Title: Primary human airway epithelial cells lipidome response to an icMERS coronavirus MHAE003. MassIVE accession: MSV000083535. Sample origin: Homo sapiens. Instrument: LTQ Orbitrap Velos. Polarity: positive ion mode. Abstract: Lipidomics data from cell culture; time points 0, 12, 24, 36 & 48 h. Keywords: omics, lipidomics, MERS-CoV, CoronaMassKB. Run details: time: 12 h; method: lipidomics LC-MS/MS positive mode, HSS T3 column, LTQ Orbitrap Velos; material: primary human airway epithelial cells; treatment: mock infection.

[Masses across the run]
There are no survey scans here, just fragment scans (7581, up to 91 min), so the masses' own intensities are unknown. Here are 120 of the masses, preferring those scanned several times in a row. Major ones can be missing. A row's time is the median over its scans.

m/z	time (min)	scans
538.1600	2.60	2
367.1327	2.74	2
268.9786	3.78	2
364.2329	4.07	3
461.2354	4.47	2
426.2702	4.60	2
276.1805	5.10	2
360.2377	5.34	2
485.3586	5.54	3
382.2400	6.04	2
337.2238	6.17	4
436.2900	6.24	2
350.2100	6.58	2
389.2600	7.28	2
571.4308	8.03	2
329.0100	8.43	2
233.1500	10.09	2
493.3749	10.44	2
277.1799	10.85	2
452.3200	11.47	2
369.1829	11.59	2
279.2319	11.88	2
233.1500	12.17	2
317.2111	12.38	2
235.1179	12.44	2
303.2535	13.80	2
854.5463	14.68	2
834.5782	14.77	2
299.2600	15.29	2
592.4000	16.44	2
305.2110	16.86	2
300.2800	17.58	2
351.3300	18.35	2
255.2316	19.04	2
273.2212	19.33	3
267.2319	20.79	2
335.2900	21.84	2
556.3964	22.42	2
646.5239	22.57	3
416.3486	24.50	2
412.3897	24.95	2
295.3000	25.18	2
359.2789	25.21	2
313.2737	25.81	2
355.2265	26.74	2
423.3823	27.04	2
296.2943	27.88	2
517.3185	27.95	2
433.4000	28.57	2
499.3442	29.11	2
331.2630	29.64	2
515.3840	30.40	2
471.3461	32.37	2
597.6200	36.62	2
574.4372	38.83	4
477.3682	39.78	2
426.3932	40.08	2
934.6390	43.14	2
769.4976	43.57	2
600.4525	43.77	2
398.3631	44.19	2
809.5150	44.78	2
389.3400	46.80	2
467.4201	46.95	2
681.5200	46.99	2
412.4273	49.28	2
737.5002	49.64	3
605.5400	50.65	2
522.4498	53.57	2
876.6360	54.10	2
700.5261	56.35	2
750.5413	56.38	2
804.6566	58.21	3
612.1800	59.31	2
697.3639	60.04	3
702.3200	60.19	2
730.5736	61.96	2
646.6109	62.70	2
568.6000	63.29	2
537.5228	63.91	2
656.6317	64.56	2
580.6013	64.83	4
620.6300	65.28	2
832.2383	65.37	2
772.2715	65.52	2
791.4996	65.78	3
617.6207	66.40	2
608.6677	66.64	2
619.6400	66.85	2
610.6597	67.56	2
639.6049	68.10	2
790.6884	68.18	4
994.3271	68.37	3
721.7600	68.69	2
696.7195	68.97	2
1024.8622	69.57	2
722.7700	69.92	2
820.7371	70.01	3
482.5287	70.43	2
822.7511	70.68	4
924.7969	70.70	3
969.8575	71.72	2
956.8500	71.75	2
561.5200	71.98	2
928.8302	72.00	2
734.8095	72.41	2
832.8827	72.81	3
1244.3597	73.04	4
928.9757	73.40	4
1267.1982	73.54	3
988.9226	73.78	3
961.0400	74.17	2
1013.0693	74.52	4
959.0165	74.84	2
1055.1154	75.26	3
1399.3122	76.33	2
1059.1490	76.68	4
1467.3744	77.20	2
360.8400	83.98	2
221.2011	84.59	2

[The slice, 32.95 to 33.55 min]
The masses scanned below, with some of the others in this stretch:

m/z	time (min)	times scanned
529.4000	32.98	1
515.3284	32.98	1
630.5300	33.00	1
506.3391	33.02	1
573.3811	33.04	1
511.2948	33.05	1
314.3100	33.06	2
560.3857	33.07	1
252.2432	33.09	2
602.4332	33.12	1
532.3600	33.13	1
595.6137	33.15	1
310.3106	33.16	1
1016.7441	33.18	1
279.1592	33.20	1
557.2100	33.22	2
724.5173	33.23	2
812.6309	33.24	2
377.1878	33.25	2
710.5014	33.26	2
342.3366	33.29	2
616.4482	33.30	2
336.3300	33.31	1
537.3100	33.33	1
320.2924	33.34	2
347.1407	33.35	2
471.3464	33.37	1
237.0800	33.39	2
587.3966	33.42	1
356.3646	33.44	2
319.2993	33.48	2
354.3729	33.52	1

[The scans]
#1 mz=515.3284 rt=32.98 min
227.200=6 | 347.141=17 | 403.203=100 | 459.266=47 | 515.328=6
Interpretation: Likely formula C31H47O4P ([M+H]+, ion C31H48O4P+).
Fragment ions: 515.328 = C31H48O4P+ (precursor); 459.266 = C27H40O4P+ (C4H8 lost); 403.203 = C23H32O4P+; 347.141 = C19H24O4P+

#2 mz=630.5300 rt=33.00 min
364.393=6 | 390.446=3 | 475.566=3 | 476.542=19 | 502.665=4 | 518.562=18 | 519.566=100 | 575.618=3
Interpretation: Reads as inorganic or metal-containing ion.

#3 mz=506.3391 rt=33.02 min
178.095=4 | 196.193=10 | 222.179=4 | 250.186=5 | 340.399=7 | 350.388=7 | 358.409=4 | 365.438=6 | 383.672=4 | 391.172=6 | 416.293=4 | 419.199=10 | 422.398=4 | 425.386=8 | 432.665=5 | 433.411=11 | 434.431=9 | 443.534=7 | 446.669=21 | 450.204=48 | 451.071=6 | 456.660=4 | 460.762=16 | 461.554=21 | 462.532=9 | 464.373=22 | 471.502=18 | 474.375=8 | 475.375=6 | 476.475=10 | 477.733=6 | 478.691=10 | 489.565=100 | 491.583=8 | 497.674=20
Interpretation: Best ion formula, uncertain: C29H49NO4P+. This ion alone may not settle the call.

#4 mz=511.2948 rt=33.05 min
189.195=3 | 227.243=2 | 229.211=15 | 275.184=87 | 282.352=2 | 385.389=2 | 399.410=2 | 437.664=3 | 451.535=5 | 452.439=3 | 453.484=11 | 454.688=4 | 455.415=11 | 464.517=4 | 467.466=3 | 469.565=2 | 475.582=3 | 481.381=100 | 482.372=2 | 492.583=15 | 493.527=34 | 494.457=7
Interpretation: Best ion formula, uncertain: C29H45NaO4P+. This ion alone may not settle the call.

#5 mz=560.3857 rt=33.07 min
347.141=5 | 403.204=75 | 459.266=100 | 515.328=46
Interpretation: Tentative formulas, best first: C33H55NO4P+, score 0.53. Top candidate: [M+H]+ of C33H54NO4P. Assuming C33H55NO4P+: fragments: 515.328 C31H48O4P+, 459.266 C27H40O4P+, 403.204 C23H32O4P+, 347.141 C19H24O4P+. Losses from the precursor: C2H7N to 515.328.

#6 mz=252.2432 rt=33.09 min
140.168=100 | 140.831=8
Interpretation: Composition C15H30N3+; not identified further. A better scan would help confirm this. Much of the strong signal is not assigned to this ion.

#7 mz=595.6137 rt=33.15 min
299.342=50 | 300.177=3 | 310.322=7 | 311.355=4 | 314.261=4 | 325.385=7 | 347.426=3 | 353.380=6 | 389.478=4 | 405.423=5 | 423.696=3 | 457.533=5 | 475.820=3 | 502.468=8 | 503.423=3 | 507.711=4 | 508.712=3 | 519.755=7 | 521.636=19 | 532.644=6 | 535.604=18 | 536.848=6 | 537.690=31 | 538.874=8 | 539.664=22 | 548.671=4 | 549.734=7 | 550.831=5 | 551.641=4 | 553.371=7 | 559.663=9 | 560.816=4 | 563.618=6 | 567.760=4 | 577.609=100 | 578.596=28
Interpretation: Best ion formula, uncertain: C38H79N2O2+.

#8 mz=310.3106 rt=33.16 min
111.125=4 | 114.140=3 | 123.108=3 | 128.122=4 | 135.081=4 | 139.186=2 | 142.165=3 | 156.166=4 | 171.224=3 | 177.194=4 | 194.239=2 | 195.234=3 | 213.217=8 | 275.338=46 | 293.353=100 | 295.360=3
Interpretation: Best ion formula, uncertain: C20H40NO+. A better scan would help confirm this. Much of the strong signal is not assigned to this ion.

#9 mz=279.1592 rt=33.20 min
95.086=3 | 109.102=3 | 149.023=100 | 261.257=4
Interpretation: Tentatively Dibutyl phthalate, CCCCOC(=O)c1ccccc1C(=O)OCCCC or a related isomer (C16H22O4, [M+H]+). Likely class: Benzene and substituted derivatives.
Fragment ions: 149.023 = C8H5O3+

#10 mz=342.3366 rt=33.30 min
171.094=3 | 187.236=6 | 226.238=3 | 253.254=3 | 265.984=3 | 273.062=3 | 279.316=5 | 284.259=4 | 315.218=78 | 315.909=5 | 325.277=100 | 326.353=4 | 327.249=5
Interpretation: Best ion formula, uncertain: C21H44NO2+. Much of the strong signal is not assigned to this ion.

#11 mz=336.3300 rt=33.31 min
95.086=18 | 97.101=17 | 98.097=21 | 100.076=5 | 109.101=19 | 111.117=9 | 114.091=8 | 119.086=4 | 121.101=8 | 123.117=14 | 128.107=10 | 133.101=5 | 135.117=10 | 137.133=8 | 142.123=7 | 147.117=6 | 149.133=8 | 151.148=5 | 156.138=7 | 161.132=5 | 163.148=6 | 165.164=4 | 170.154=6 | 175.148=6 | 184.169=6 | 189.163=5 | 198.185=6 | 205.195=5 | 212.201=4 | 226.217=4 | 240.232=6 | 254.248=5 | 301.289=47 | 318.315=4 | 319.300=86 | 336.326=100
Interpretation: Small ions: 135.117 C10H15+, 133.101 C10H13+, 123.117 C9H15+, 121.101 C9H13+, 111.117 C8H15+, 109.101 C8H13+, 98.097 C6H12N+, 97.101 C7H13+, 95.086 C7H11+.

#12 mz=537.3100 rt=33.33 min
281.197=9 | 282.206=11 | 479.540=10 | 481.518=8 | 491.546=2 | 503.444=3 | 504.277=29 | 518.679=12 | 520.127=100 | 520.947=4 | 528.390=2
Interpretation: Best ion formula, uncertain: C31H47NaO4P+. This ion alone may not settle the call.

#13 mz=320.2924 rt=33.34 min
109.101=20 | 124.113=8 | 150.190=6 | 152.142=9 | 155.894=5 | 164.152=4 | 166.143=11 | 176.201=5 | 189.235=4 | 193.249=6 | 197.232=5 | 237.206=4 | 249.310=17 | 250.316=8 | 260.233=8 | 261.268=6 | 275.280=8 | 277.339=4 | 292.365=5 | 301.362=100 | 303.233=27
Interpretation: Small ions: 109.101 C8H13+.

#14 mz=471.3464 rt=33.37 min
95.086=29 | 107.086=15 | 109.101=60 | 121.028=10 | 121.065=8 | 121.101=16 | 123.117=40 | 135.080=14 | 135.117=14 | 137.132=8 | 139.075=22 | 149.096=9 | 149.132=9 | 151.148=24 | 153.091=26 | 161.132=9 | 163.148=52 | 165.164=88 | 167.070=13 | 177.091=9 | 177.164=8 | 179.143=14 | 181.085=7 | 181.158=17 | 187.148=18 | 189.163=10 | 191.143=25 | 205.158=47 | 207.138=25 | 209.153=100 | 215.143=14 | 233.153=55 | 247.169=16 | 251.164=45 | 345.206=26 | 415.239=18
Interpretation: Likely formula C30H46O4 ([M+H]+, ion C30H47O4+).
Fragment ions: 345.206 = C21H29O4+; 251.164 = C15H23O3+; 247.169 = C16H23O2+; 233.153 = C15H21O2+; 215.143 = C15H19O+; 209.153 = C13H21O2+; 207.138 = C13H19O2+; 205.158 = C14H21O+; 191.143 = C13H19O+; 189.163 = C14H21+; 187.148 = C14H19+; 181.158 = C12H21O+; 181.085 = C10H13O3+; 179.143 = C12H19O+; 177.164 = C13H21+; 177.091 = C11H13O2+; 167.070 = C9H11O3+; 165.164 = C12H21+; 163.148 = C12H19+; 161.132 = C12H17+; 153.091 = C9H13O2+; 151.148 = C11H19+; 149.132 = C11H17+; 149.096 = C10H13O+; 139.075 = C8H11O2+; 137.132 = C10H17+; 135.117 = C10H15+; 135.080 = C9H11O+; 123.117 = C9H15+; 121.101 = C9H13+; 121.065 = C8H9O+; 121.028 = C7H5O2+; 109.101 = C8H13+; 107.086 = C8H11+; 95.086 = C7H11+

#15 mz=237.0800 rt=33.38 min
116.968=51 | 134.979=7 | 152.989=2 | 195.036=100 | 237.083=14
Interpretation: Best ion formula, uncertain: C10H13N4OS+. A better scan would help confirm this. Much of the strong signal is not assigned to this ion.

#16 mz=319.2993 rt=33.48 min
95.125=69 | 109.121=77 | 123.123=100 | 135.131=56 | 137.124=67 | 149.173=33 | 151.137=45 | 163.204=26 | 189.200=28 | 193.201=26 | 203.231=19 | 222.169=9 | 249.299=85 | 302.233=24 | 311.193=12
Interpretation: Composition C22H39O+; not identified further. A better scan would help confirm this. Much of the strong signal is not assigned to this ion.

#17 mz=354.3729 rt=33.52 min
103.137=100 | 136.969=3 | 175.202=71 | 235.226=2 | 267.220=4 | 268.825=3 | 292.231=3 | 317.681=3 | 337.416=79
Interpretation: Best ion formula, uncertain: C23H48NO+. A better scan would help confirm this. Much of the strong signal is not assigned to this ion.

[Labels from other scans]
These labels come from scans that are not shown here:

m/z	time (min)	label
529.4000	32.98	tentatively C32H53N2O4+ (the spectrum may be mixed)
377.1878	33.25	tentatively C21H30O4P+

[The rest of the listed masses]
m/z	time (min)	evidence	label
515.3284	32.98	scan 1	probably C31H47O4P [M+H]+
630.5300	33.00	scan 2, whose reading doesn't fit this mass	no label
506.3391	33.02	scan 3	tentatively C29H49NO4P+
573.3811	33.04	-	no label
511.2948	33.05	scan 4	tentatively C29H45NaO4P+
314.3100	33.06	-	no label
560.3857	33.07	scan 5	no label
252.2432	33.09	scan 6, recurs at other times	probably C15H30N3+ (the spectrum may be mixed) (perhaps background, or a peak's tail)
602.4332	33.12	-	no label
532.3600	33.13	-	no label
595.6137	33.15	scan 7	tentatively C38H79N2O2+
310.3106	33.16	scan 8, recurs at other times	tentatively C20H40NO+ (the spectrum may be mixed) (perhaps background, or a peak's tail)
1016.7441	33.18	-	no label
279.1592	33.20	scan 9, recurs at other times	tentatively Dibutyl phthalate or an isomer, C16H22O4 [M+H]+, usually a lab contaminant (perhaps background, or a peak's tail)
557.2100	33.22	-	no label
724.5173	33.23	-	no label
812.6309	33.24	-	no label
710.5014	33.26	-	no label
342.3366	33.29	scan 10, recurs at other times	tentatively C21H44NO2+ (the spectrum may be mixed) (perhaps background, or a peak's tail)
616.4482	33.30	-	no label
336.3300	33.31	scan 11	no label
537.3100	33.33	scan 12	tentatively C31H47NaO4P+
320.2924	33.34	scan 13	no label
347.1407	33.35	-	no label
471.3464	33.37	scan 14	probably C30H46O4 [M+H]+
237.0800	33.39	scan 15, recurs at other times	tentatively C10H13N4OS+ (the spectrum may be mixed) (perhaps background, or a peak's tail)
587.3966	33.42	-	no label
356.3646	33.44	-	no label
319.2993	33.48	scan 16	probably C22H39O+ (the spectrum may be mixed)
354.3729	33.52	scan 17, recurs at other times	tentatively C23H48NO+ (the spectrum may be mixed) (perhaps background, or a peak's tail)